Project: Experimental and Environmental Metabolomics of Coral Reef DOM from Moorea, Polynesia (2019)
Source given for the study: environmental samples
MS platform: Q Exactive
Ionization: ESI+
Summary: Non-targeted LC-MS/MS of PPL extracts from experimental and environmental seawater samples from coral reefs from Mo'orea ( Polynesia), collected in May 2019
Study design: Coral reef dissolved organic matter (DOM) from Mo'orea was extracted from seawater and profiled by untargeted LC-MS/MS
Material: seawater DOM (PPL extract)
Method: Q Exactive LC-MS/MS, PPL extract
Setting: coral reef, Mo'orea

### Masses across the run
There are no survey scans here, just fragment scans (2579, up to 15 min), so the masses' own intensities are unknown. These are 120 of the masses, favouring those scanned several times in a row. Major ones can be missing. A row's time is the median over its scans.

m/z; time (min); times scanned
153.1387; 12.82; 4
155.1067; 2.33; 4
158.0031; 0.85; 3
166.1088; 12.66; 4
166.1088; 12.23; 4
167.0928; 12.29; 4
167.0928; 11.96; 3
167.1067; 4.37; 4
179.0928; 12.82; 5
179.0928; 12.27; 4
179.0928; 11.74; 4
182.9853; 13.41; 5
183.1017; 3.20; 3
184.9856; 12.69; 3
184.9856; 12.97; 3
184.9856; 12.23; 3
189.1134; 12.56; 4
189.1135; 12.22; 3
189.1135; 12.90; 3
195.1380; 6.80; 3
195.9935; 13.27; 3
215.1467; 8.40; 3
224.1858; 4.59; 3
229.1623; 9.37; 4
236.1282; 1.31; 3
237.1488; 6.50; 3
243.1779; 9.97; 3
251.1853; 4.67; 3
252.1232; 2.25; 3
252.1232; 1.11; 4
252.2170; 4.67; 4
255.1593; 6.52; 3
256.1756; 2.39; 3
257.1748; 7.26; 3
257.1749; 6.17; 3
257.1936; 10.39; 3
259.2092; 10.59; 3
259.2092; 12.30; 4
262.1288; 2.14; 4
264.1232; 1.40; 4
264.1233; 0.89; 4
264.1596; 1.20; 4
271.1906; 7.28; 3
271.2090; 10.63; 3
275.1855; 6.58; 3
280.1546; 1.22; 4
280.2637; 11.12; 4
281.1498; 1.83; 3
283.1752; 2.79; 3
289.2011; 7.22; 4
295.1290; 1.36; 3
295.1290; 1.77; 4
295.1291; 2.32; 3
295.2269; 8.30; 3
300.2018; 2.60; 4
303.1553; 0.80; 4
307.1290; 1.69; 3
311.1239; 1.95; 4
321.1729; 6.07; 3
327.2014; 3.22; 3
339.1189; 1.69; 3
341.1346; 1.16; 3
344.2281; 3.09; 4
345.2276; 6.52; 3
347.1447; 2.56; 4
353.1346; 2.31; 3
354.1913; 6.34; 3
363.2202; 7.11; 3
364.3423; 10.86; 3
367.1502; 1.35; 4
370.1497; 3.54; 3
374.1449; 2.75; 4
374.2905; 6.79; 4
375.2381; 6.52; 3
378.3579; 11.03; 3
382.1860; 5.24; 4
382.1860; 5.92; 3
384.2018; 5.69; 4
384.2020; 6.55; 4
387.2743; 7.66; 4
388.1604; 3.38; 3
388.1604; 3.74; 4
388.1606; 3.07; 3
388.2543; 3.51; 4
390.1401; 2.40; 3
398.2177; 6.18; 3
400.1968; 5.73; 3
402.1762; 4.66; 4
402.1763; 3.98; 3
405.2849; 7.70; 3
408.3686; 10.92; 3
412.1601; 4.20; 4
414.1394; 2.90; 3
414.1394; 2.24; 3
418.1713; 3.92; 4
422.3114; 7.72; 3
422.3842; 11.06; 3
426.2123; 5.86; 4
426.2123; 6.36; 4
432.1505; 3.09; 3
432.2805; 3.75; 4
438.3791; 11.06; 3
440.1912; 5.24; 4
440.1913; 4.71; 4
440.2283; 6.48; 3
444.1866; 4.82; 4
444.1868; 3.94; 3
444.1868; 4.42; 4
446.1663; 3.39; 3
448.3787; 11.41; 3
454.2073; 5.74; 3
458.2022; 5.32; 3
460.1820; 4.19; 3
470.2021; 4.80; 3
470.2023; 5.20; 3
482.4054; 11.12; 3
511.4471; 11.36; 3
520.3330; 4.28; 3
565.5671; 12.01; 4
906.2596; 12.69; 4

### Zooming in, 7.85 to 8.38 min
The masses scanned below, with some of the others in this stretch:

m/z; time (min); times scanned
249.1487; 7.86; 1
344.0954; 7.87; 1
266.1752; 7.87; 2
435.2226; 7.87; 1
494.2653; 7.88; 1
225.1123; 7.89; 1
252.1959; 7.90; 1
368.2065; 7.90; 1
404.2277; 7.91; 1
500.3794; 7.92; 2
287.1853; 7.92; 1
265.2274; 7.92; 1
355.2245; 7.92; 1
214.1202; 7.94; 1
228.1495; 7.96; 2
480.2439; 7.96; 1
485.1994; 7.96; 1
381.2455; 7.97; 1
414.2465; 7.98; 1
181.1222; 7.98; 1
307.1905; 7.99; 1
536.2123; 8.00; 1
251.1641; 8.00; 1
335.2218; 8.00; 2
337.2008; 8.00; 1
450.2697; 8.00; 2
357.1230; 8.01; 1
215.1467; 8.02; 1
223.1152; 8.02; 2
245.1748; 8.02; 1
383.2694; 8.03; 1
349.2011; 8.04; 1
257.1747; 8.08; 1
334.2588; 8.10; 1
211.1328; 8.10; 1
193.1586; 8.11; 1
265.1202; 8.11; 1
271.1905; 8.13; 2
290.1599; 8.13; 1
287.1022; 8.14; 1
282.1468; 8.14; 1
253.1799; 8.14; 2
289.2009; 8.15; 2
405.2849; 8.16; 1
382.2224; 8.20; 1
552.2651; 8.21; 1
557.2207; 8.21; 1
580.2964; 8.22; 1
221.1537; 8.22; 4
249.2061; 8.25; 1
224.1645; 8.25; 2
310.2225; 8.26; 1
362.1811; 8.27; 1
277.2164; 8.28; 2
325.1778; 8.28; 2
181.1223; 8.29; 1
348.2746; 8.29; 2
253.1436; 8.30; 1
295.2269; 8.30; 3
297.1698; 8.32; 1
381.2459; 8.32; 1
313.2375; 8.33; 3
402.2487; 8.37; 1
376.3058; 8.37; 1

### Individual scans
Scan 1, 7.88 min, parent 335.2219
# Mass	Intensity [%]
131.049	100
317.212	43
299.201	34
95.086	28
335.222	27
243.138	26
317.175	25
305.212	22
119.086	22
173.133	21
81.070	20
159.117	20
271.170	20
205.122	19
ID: Ion formula C20H31O4+; adduct and structure open.
Peak formulas, by exact mass: 335.222 C20H31O4+ precursor | 317.212 C20H29O3+ (H2O lost) | 305.212 C19H29O3+ (CH2O lost) | 299.201 C20H27O2+ (2 H2O lost) | 271.170 C18H23O2+ | 205.122 C13H17O2+ | 173.133 C13H17+ | 159.117 C12H15+ | 131.049 C9H7O+ | 119.086 C9H11+ | 95.086 C7H11+ | 81.070 C6H9+

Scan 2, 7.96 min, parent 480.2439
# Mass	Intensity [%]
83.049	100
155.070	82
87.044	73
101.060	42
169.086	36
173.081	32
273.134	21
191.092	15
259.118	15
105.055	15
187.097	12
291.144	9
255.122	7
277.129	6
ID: Ion C21H38NO11+, likely [M+NH4]+ of C21H34O11; structure open. Likely class: Carboxylic acids and derivatives.
Peak formulas, by exact mass: 291.144 C13H23O7+ | 277.129 C12H21O7+ | 273.134 C13H21O6+ | 259.118 C12H19O6+ | 255.122 C13H19O5+ | 191.092 C8H15O5+ | 187.097 C9H15O4+ | 173.081 C8H13O4+ | 169.086 C9H13O3+ | 155.070 C8H11O3+ | 105.055 C4H9O3+ | 101.060 C5H9O2+ | 87.044 C4H7O2+ | 83.049 C5H7O+

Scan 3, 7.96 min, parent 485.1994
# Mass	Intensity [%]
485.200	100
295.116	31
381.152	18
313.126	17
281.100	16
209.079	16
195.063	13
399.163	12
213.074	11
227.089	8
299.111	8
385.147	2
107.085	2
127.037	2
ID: Elutes with scan 2, and together they fit one molecule, C21H34O11, as [M+NH4]+ there and [M+Na]+ here. The ion is then C21H34NaO11+.
Structure candidates for C21H34O11 [M+Na]+, most likely first: COC(=O)CC(C)OC(=O)CC(C)OC(=O)CC(C)OC(=O)CC(C)OC(=O)CC(C)O (in silico) (0.20) | other (0.80)
Peak formulas, by exact mass: 485.200 C21H34NaO11+ precursor | 399.163 C17H28NaO9+ (C4H6O2 lost) | 385.147 C16H26NaO9+ | 381.152 C17H26NaO8+ | 313.126 C13H22NaO7+ | 299.111 C12H20NaO7+ | 295.116 C13H20NaO6+ | 281.100 C12H18NaO6+ | 227.089 C9H16NaO5+ | 213.074 C8H14NaO5+ | 209.079 C9H14NaO4+ | 195.063 C8H12NaO4+ | 127.037 C4H8NaO3+ | 107.085 C8H11+

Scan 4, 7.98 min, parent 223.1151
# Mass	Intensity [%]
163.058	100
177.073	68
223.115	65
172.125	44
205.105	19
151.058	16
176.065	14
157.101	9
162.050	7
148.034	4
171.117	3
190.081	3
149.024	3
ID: Ion formula C13H19OS+; adduct and structure open. Likely class: Thiophenols.
Peak formulas, by exact mass: 223.115 C13H19OS+ precursor | 205.105 C13H17S+ (H2O lost) | 177.073 C11H13S+ (C2H6O lost) | 176.065 C11H12S+• | 172.125 C13H16+• | 163.058 C10H11S+ (C3H8O lost) | 157.101 C12H13+ | 151.058 C9H11S+ (C4H8O lost)

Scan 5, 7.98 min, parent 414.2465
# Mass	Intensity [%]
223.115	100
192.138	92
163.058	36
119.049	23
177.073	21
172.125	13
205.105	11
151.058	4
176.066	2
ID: C25H36NO2S+ fits the precursor's mass; [M+H]+ of C25H35NO2S. Structure not assigned.
Peak formulas, by exact mass: 223.115 C13H19OS+ | 205.105 C13H17S+ | 192.138 C12H18NO+ | 177.073 C11H13S+ | 172.125 C13H16+• | 163.058 C10H11S+ | 151.058 C9H11S+ | 119.049 C8H7O+

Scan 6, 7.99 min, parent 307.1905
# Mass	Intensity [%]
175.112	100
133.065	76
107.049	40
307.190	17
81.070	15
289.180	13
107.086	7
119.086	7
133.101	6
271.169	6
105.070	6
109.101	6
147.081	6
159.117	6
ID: Ion formula C18H27O4+; adduct and structure open.
Peak formulas, by exact mass: 307.190 C18H27O4+ precursor | 289.180 C18H25O3+ (H2O lost) | 271.169 C18H23O2+ (2 H2O lost) | 175.112 C12H15O+ | 159.117 C12H15+ | 147.081 C10H11O+ | 133.101 C10H13+ | 133.065 C9H9O+ | 119.086 C9H11+ | 109.101 C8H13+ | 107.086 C8H11+ | 107.049 C7H7O+ | 105.070 C8H9+ | 81.070 C6H9+

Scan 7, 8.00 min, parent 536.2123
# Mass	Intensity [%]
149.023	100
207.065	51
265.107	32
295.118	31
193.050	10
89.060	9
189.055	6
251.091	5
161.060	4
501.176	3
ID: Ion C26H34NO11+, likely [M+NH4]+ of C26H30O11; structure open.
Peak formulas, by exact mass: 295.118 C15H19O6+ | 265.107 C14H17O5+ | 251.091 C13H15O5+ | 207.065 C11H11O4+ | 193.050 C10H9O4+ | 189.055 C11H9O3+ | 149.023 C8H5O3+ | 89.060 C4H9O2+

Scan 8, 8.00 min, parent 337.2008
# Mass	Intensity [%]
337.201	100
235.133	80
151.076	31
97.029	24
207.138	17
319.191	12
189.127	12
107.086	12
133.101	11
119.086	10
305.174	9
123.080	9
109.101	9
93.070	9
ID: Ion formula C19H29O5+; adduct and structure open.
Peak formulas, by exact mass: 337.201 C19H29O5+ precursor | 319.191 C19H27O4+ (H2O lost) | 305.174 C18H25O4+ (CH4O lost) | 235.133 C14H19O3+ | 207.138 C13H19O2+ | 189.127 C13H17O+ | 151.076 C9H11O2+ | 133.101 C10H13+ | 123.080 C8H11O+ | 119.086 C9H11+ | 109.101 C8H13+ | 107.086 C8H11+ | 97.029 C5H5O2+ | 93.070 C7H9+

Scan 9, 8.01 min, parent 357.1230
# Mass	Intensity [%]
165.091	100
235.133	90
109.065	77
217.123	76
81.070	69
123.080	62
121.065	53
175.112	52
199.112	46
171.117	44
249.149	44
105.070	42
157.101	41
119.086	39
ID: Low-mass fragments fit 171.117 C13H15+, 165.091 C10H13O2+, 157.101 C12H13+, 123.080 C8H11O+, 121.065 C8H9O+, 119.086 C9H11+, 109.065 C7H9O+, 105.070 C8H9+, 81.070 C6H9+.

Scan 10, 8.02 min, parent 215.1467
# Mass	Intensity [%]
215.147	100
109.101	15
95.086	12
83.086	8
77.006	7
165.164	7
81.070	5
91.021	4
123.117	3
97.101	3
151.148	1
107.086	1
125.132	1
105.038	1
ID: Ion C12H23OS+, likely [M+H]+ of C12H22OS; structure open.
Peak formulas, by exact mass: 215.147 C12H23OS+ precursor | 165.164 C12H21+ (H2OS lost) | 151.148 C11H19+ (CH4OS lost) | 125.132 C9H17+ (C3H6OS lost) | 123.117 C9H15+ (C3H8OS lost) | 109.101 C8H13+ | 107.086 C8H11+ | 105.038 C4H9OS+ | 97.101 C7H13+ | 95.086 C7H11+ | 91.021 C3H7OS+ | 83.086 C6H11+ | 81.070 C6H9+ | 77.006 C2H5OS+

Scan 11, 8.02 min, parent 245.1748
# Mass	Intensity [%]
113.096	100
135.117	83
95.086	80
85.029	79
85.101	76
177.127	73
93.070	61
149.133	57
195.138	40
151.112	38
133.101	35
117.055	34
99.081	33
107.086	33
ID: Ion C13H25O4+, likely [M+H]+ of C13H24O4; structure open.
Peak formulas, by exact mass: 195.138 C12H19O2+ | 177.127 C12H17O+ | 151.112 C10H15O+ | 149.133 C11H17+ | 135.117 C10H15+ | 133.101 C10H13+ | 117.055 C5H9O3+ | 113.096 C7H13O+ | 107.086 C8H11+ | 99.081 C6H11O+ | 95.086 C7H11+ | 93.070 C7H9+ | 85.101 C6H13+ | 85.029 C4H5O2+

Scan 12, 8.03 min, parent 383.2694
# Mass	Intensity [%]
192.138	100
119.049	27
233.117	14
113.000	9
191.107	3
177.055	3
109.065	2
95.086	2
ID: Ion formula C24H35N2O2+; adduct and structure open. Likely class: Benzene and substituted derivatives.
Peak formulas, by exact mass: 192.138 C12H18NO+ | 119.049 C8H7O+

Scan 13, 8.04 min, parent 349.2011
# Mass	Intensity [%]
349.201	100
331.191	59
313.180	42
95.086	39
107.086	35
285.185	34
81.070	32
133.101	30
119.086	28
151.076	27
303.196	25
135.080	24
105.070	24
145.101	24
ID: Ion C20H29O5+, likely [M+H]+ of C20H28O5; structure open.
Peak formulas, by exact mass: 349.201 C20H29O5+ precursor | 331.191 C20H27O4+ (H2O lost) | 313.180 C20H25O3+ (2 H2O lost) | 303.196 C19H27O3+ (CH2O2 lost) | 285.185 C19H25O2+ (CH2O2 + H2O lost) | 151.076 C9H11O2+ | 145.101 C11H13+ | 135.080 C9H11O+ | 133.101 C10H13+ | 119.086 C9H11+ | 107.086 C8H11+ | 105.070 C8H9+ | 95.086 C7H11+ | 81.070 C6H9+

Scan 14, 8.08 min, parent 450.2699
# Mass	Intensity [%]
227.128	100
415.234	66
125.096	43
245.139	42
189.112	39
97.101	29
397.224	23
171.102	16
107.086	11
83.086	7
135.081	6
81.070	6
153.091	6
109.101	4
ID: Tentative composition C21H40NO9+.
Peak formulas, by exact mass: 415.234 C21H35O8+ (H2O + NH3 lost) | 245.139 C12H21O5+ | 227.128 C12H19O4+ | 189.112 C9H17O4+ | 171.102 C9H15O3+ | 153.091 C9H13O2+ | 135.081 C9H11O+ | 125.096 C8H13O+ | 109.101 C8H13+ | 107.086 C8H11+ | 97.101 C7H13+ | 83.086 C6H11+ | 81.070 C6H9+

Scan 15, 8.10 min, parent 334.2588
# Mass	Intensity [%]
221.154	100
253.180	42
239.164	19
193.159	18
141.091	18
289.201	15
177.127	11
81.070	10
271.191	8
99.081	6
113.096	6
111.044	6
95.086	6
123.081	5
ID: Ion C17H36NO5+, likely [M+NH4]+ of C17H32O5; structure open.
Peak formulas, by exact mass: 289.201 C15H29O5+ (C2H7N lost) | 271.191 C15H27O4+ | 253.180 C15H25O3+ | 239.164 C14H23O3+ | 221.154 C14H21O2+ | 177.127 C12H17O+ | 141.091 C8H13O2+ | 123.081 C8H11O+ | 113.096 C7H13O+ | 111.044 C6H7O2+ | 99.081 C6H11O+ | 95.086 C7H11+ | 81.070 C6H9+

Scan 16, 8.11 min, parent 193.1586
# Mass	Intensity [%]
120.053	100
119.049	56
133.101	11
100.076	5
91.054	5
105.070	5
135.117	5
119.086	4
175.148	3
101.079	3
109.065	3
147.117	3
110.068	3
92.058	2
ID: Ion formula C13H21O+; adduct and structure open. Some main peaks are unassigned, so the spectrum may be mixed.

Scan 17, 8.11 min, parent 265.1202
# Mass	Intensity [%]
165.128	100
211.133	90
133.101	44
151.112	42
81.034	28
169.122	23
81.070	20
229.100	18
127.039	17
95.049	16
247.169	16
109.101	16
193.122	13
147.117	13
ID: Losses from the precursor: 2 H2O to 229.100. Low-mass fragments fit 169.122 C10H17O2+, 165.128 C11H17O+, 151.112 C10H15O+, 147.117 C11H15+, 133.101 C10H13+, 127.039 C6H7O3+, 109.101 C8H13+, 95.049 C6H7O+, 81.070 C6H9+, 81.034 C5H5O+.

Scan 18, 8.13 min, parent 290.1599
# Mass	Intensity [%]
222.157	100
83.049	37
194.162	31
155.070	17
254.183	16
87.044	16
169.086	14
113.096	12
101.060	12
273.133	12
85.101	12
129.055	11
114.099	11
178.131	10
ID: Ion C13H24NO6+, likely [M+NH4]+ of C13H20O6; structure open. Some main peaks are unassigned, so the spectrum may be mixed.

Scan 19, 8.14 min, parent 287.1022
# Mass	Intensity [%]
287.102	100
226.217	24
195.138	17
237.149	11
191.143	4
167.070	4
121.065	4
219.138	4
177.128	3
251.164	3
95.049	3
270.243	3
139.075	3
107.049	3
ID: Low-mass fragments fit 167.070 C9H11O3+, 139.075 C8H11O2+, 121.065 C8H9O+, 107.049 C7H7O+, 95.049 C6H7O+.

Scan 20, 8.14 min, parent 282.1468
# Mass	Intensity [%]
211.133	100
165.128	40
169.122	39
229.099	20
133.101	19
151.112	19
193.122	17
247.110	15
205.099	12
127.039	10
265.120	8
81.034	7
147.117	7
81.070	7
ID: Losses from the precursor: H2O + NH3 to 247.110. Tentative formulas, best first: C11H25NO5P+ 0.75. Top candidate: [M+H]+ of C11H24NO5P. Under C11H25NO5P+: fragments: 265.120 C11H22O5P+, 247.110 C11H20O4P+, 229.099 C11H18O3P+, 205.099 C9H18O3P+, 169.122 C10H17O2+, 151.112 C10H15O+, 147.117 C11H15+, 133.101 C10H13+, 81.070 C6H9+, 81.034 C5H5O+.

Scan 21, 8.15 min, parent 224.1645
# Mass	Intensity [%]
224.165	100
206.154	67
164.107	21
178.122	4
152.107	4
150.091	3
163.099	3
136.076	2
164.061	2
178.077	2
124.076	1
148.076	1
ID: Ion C13H22NO2+, likely [M+H]+ of C13H21NO2; structure open.
Peak formulas, by exact mass: 224.165 C13H22NO2+ precursor | 206.154 C13H20NO+ (H2O lost) | 178.122 C11H16NO+ (C2H6O lost) | 164.107 C10H14NO+ (C3H8O lost) | 152.107 C9H14NO+ (C4H8O lost) | 150.091 C9H12NO+ (C4H10O lost)

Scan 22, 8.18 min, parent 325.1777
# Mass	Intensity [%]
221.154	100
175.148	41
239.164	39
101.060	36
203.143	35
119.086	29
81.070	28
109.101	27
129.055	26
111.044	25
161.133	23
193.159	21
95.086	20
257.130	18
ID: Tentative formulas, best first: C14H30O6P+ 0.51; C19H26NaO3+ 0.18. Top candidate: [M+H]+ of C14H29O6P. Under C14H30O6P+: fragments: 257.130 C13H22O3P+, 239.164 C14H23O3+, 221.154 C14H21O2+, 193.159 C13H21O+, 175.148 C13H19+, 161.133 C12H17+, 129.055 C6H9O3+, 119.086 C9H11+, 111.044 C6H7O2+, 109.101 C8H13+, 101.060 C5H9O2+, 95.086 C7H11+, 81.070 C6H9+.

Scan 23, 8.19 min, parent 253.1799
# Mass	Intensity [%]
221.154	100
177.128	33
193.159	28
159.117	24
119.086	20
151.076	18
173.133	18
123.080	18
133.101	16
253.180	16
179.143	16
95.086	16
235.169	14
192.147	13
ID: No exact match. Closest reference: Methyl jasmonate, CCC=CCC1C(=O)CCC1CC(=O)OC ([M+H]+ 225.1485), shifted by +28.0313 (+C2H4). So [M+H]+ of C15H24O3. The link is tentative.
Peak formulas, by exact mass: 253.180 C15H25O3+ precursor | 235.169 C15H23O2+ (H2O lost) | 221.154 C14H21O2+ (CH4O lost) | 193.159 C13H21O+ (C2H4O2 lost) | 179.143 C12H19O+ (C3H6O2 lost) | 177.128 C12H17O+ (C3H8O2 lost) | 159.117 C12H15+ | 151.076 C9H11O2+ | 133.101 C10H13+ | 123.080 C8H11O+ | 119.086 C9H11+ | 95.086 C7H11+

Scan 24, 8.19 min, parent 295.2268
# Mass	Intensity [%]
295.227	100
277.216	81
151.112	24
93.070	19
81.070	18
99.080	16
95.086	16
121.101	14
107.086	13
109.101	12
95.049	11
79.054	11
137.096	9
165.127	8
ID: Ion formula C18H31O3+; adduct and structure open. Likely class: Fatty Acyls.
Peak formulas, by exact mass: 295.227 C18H31O3+ precursor | 277.216 C18H29O2+ (H2O lost) | 165.127 C11H17O+ | 151.112 C10H15O+ | 137.096 C9H13O+ | 121.101 C9H13+ | 109.101 C8H13+ | 107.086 C8H11+ | 99.080 C6H11O+ | 95.086 C7H11+ | 95.049 C6H7O+ | 93.070 C7H9+ | 81.070 C6H9+ | 79.054 C6H7+

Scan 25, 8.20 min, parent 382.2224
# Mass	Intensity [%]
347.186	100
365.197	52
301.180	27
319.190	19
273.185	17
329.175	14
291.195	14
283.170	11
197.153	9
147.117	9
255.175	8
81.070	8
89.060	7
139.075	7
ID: Ion C20H32NO6+, likely [M+NH4]+ of C20H28O6; structure open.
Peak formulas, by exact mass: 365.197 C20H29O6+ (NH3 lost) | 347.186 C20H27O5+ (H2O + NH3 lost) | 329.175 C20H25O4+ (2 H2O + NH3 lost) | 319.190 C19H27O4+ (CH5NO2 lost) | 301.180 C19H25O3+ | 291.195 C18H27O3+ (C2H5NO3 lost) | 283.170 C19H23O2+ | 273.185 C18H25O2+ | 255.175 C18H23O+ | 197.153 C12H21O2+ | 147.117 C11H15+ | 139.075 C8H11O2+ | 89.060 C4H9O2+ | 81.070 C6H9+

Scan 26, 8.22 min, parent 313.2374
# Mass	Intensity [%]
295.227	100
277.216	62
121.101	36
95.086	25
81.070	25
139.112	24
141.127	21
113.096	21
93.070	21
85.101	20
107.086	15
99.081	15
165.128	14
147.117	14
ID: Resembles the [M+H]+ spectrum of FA 18:2;O (m/z 297.2424); the precursor differs by +O. Ion C18H33O4+, neutral C18H32O4. The scaffold is a hypothesis.
Peak formulas, by exact mass: 295.227 C18H31O3+ (H2O lost) | 277.216 C18H29O2+ (2 H2O lost) | 165.128 C11H17O+ | 147.117 C11H15+ | 139.112 C9H15O+ | 121.101 C9H13+ | 113.096 C7H13O+ | 107.086 C8H11+ | 99.081 C6H11O+ | 95.086 C7H11+ | 93.070 C7H9+ | 81.070 C6H9+

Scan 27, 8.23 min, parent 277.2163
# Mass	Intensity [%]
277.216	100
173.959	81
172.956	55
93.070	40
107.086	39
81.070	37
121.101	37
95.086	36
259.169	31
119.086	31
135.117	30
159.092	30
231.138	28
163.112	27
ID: Appears at about the same time as scan 26, and together they fit one molecule, C18H32O4, as [M+H]+ there and [M+H-2H2O]+ here. So this ion is probably C18H29O2+.
Peak formulas, by exact mass: 277.216 C18H29O2+ precursor | 163.112 C11H15O+ | 135.117 C10H15+ | 121.101 C9H13+ | 119.086 C9H11+ | 107.086 C8H11+ | 95.086 C7H11+ | 93.070 C7H9+ | 81.070 C6H9+

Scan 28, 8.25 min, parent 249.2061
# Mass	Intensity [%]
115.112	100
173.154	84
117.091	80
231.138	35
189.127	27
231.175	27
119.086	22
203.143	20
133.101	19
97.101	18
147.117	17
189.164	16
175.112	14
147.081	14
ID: Ion C13H29O4+, likely [M+H]+ of C13H28O4; structure open. Likely class: Organooxygen compounds.
Peak formulas, by exact mass: 173.154 C10H21O2+ (C3H8O2 lost) | 147.117 C11H15+ | 133.101 C10H13+ | 119.086 C9H11+ | 117.091 C6H13O2+ | 115.112 C7H15O+ | 97.101 C7H13+

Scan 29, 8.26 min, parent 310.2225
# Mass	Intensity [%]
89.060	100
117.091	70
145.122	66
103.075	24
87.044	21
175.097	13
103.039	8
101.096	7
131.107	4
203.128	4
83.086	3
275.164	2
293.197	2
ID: Ion C14H32NO6+, likely [M+NH4]+ of C14H28O6; structure open.
Structure candidates for C14H28O6 [M+NH4]+, most likely first: CCCCOCCOCCOCC(=O)OCCOCC (in silico) (0.08) | ethyl 2-[2-[2-(2-butoxyethoxy)ethoxy]ethoxy]acetate, CCCCOCCOCCOCCOCC(=O)OCC (0.05) | other (0.87)
Peak formulas, by exact mass: 145.122 C8H17O2+ | 131.107 C7H15O2+ | 117.091 C6H13O2+ | 103.075 C5H11O2+ | 103.039 C4H7O3+ | 101.096 C6H13O+ | 89.060 C4H9O2+ | 87.044 C4H7O2+

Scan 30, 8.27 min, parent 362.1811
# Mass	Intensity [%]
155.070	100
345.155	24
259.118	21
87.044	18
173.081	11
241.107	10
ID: Tentatively CC1CC(=O)OC(C)CC(=O)OC(C)CC(=O)OC(C)CC(=O)O1 (C16H24O8, [M+NH4]+).
Structure candidates for C16H24O8 [M+NH4]+, most likely first: CC1CC(=O)OC(C)CC(=O)OC(C)CC(=O)OC(C)CC(=O)O1 (0.60) | other (0.40)
Peak formulas, by exact mass: 345.155 C16H25O8+ (NH3 lost) | 259.118 C12H19O6+ | 241.107 C12H17O5+ | 173.081 C8H13O4+ | 155.070 C8H11O3+ | 87.044 C4H7O2+

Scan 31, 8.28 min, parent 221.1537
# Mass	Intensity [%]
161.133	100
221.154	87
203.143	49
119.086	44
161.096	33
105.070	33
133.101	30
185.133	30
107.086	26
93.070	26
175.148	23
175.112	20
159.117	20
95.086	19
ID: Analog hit: Walleminone | C=C1CC(O)C(O)C(C)C(=O)CC2C1CC2(C)C | [M+H-H2O]+ | delta -14.0157 | -CH2. That gives C14H21O2+. Treat the relationship as a lead only.
Peak formulas, by exact mass: 221.154 C14H21O2+ precursor | 203.143 C14H19O+ (H2O lost) | 185.133 C14H17+ (2 H2O lost) | 175.148 C13H19+ (CH2O2 lost) | 175.112 C12H15O+ (C2H6O lost) | 161.133 C12H17+ (C2H4O2 lost) | 161.096 C11H13O+ (C3H8O lost) | 159.117 C12H15+ (C2H6O2 lost) | 133.101 C10H13+ (C4H8O2 lost) | 119.086 C9H11+ | 107.086 C8H11+ | 105.070 C8H9+ | 95.086 C7H11+ | 93.070 C7H9+

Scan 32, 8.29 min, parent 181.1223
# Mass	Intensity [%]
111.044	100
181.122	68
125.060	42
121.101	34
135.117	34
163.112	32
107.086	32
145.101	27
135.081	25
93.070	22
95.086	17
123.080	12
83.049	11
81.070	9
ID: Ion C11H17O2+, likely [M+H]+ of C11H16O2; structure open.
Peak formulas, by exact mass: 181.122 C11H17O2+ precursor | 163.112 C11H15O+ (H2O lost) | 145.101 C11H13+ (2 H2O lost) | 135.117 C10H15+ (CH2O2 lost) | 135.081 C9H11O+ (C2H6O lost) | 125.060 C7H9O2+ (C4H8 lost) | 123.080 C8H11O+ (C3H6O lost) | 121.101 C9H13+ (C2H4O2 lost) | 111.044 C6H7O2+ (C5H10 lost) | 107.086 C8H11+ (C3H6O2 lost) | 95.086 C7H11+ (C4H6O2 lost) | 93.070 C7H9+ (C4H8O2 lost) | 83.049 C5H7O+ (C6H10O lost) | 81.070 C6H9+

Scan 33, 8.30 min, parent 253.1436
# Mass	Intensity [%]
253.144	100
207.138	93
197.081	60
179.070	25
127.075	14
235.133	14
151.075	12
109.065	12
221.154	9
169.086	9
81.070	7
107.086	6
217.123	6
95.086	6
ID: Ion C14H21O4+, likely [M+H]+ of C14H20O4; structure open.
Peak formulas, by exact mass: 253.144 C14H21O4+ precursor | 235.133 C14H19O3+ (H2O lost) | 217.123 C14H17O2+ (2 H2O lost) | 207.138 C13H19O2+ (CH2O2 lost) | 197.081 C10H13O4+ (C4H8 lost) | 179.070 C10H11O3+ (C4H10O lost) | 169.086 C9H13O3+ (C5H8O lost) | 151.075 C9H11O2+ | 127.075 C7H11O2+ | 109.065 C7H9O+ | 107.086 C8H11+ | 95.086 C7H11+ | 81.070 C6H9+

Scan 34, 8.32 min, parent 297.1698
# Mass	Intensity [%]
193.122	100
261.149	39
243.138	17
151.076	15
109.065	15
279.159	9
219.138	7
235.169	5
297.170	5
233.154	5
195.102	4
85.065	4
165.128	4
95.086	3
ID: Ion C16H25O5+, likely [M+H]+ of C16H24O5; structure open.
Peak formulas, by exact mass: 297.170 C16H25O5+ precursor | 279.159 C16H23O4+ (H2O lost) | 261.149 C16H21O3+ (2 H2O lost) | 243.138 C16H19O2+ (3 H2O lost) | 235.169 C15H23O2+ (CH2O3 lost) | 233.154 C15H21O2+ (CH2O2 + H2O lost) | 219.138 C14H19O2+ (C2H6O3 lost) | 195.102 C11H15O3+ | 193.122 C12H17O2+ | 151.076 C9H11O2+ | 109.065 C7H9O+

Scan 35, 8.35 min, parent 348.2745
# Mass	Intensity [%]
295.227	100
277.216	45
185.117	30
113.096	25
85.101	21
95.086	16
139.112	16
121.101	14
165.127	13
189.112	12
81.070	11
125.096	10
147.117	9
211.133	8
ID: A weak lead: FA 18:1;O3, C18H34O5, [M+NH4]+.
Peak formulas, by exact mass: 295.227 C18H31O3+ (2 H2O + NH3 lost) | 277.216 C18H29O2+ | 189.112 C9H17O4+ | 185.117 C10H17O3+ | 165.127 C11H17O+ | 147.117 C11H15+ | 139.112 C9H15O+ | 125.096 C8H13O+ | 121.101 C9H13+ | 113.096 C7H13O+ | 95.086 C7H11+ | 85.101 C6H13+ | 81.070 C6H9+

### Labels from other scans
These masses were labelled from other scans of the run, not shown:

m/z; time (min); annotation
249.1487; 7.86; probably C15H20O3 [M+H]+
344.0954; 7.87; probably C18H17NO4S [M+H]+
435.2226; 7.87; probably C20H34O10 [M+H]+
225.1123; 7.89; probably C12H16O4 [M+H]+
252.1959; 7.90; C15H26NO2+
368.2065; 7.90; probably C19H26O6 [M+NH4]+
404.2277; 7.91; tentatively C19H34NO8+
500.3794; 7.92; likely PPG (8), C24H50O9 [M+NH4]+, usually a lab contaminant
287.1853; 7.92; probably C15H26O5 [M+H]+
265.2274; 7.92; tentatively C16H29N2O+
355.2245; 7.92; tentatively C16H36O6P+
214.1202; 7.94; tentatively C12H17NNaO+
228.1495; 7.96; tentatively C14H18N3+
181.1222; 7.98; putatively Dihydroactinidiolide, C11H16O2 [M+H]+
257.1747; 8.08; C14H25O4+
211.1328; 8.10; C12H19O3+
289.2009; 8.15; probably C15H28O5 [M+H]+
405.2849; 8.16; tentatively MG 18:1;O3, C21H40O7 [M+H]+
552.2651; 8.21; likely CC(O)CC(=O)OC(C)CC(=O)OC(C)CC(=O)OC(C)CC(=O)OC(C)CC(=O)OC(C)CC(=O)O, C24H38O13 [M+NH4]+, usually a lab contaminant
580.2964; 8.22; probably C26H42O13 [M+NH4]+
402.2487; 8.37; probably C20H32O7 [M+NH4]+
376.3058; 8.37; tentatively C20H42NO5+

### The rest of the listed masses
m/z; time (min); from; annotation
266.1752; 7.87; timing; probably [M+NH4]+ of the molecule that gives 249.1487 (C15H20O3)
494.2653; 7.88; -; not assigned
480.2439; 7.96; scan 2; probably C21H34O11 [M+NH4]+
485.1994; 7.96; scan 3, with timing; probably [M+Na]+ of the molecule that gives 480.2439 (C21H34O11)
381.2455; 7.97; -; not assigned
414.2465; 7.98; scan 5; probably C25H35NO2S [M+H]+
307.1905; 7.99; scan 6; C18H27O4+
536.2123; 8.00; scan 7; probably C26H30O11 [M+NH4]+
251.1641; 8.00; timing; probably [M+H-2H2O]+ of the molecule that gives 287.1853 (C15H26O5)
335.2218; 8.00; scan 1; C20H31O4+
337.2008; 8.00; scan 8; C19H29O5+
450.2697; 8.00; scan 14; tentatively C21H40NO9+
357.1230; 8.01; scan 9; not assigned
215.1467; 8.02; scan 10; probably C12H22OS [M+H]+
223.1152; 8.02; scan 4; C13H19OS+
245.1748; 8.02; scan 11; probably C13H24O4 [M+H]+
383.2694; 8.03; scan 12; C24H35N2O2+
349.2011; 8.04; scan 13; probably C20H28O5 [M+H]+
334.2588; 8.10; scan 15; probably C17H32O5 [M+NH4]+
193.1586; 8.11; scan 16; probably C13H21O+ (the spectrum may be mixed)
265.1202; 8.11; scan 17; not assigned
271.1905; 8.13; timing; probably [M+H-H2O]+ of the molecule that gives 289.2009 (C15H28O5)
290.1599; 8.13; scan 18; probably C13H20O6 [M+NH4]+ (the spectrum may be mixed)
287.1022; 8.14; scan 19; not assigned
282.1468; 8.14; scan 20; not assigned
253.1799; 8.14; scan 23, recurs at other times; probably C15H24O3 [M+H]+ (perhaps background, or a peak's tail)
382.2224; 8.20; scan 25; probably C20H28O6 [M+NH4]+
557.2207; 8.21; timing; probably [M+Na]+ of the molecule that gives 552.2651 (C24H38O13), usually a lab contaminant
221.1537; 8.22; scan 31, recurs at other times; C14H21O2+ (perhaps background, or a peak's tail)
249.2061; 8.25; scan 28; probably C13H28O4 [M+H]+
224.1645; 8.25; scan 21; probably C13H21NO2 [M+H]+
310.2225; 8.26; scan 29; probably C14H28O6 [M+NH4]+
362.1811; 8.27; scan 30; tentatively CC1CC(=O)OC(C)CC(=O)OC(C)CC(=O)OC(C)CC(=O)O1, C16H24O8 [M+NH4]+
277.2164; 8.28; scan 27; C18H29O2+
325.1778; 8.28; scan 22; not assigned
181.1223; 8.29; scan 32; probably C11H16O2 [M+H]+
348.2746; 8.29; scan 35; tentatively FA 18:1;O3, C18H34O5 [M+NH4]+
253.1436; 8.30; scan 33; probably C14H20O4 [M+H]+
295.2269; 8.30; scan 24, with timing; probably [M+H-2H2O]+ of the molecule that gives 348.2746 (tentatively FA 18:1;O3)
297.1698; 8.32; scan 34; probably C16H24O5 [M+H]+
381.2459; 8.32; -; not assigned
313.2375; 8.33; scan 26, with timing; probably [M+H-H2O]+ of the molecule that gives 348.2746 (tentatively FA 18:1;O3)

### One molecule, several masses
- At 7.86 min, 2 masses probably come from one molecule, C15H20O3: 249.1487 [M+H]+ and 266.1752 [M+NH4]+.
- At 7.92 min, 2 masses probably come from one molecule, C15H26O5: 287.1853 [M+H]+ and 251.1641 [M+H-2H2O]+.
- At 7.96 min, 2 masses probably come from one molecule, C21H34O11: 480.2439 [M+NH4]+ and 485.1994 [M+Na]+.
- At 8.15 min, 2 masses probably come from one molecule, C15H28O5: 289.2009 [M+H]+ and 271.1905 [M+H-H2O]+.
- At 8.21 min, 2 masses probably come from one molecule, likely CC(O)CC(=O)OC(C)CC(=O)OC(C)CC(=O)OC(C)CC(=O)OC(C)CC(=O)OC(C)CC(=O)O (C24H38O13), usually a lab contaminant: 552.2651 [M+NH4]+ and 557.2207 [M+Na]+.
- At 8.29 min, 3 masses probably come from one molecule, tentatively FA 18:1;O3 (C18H34O5): 348.2746 [M+NH4]+, 313.2375 [M+H-H2O]+ and 295.2269 [M+H-2H2O]+.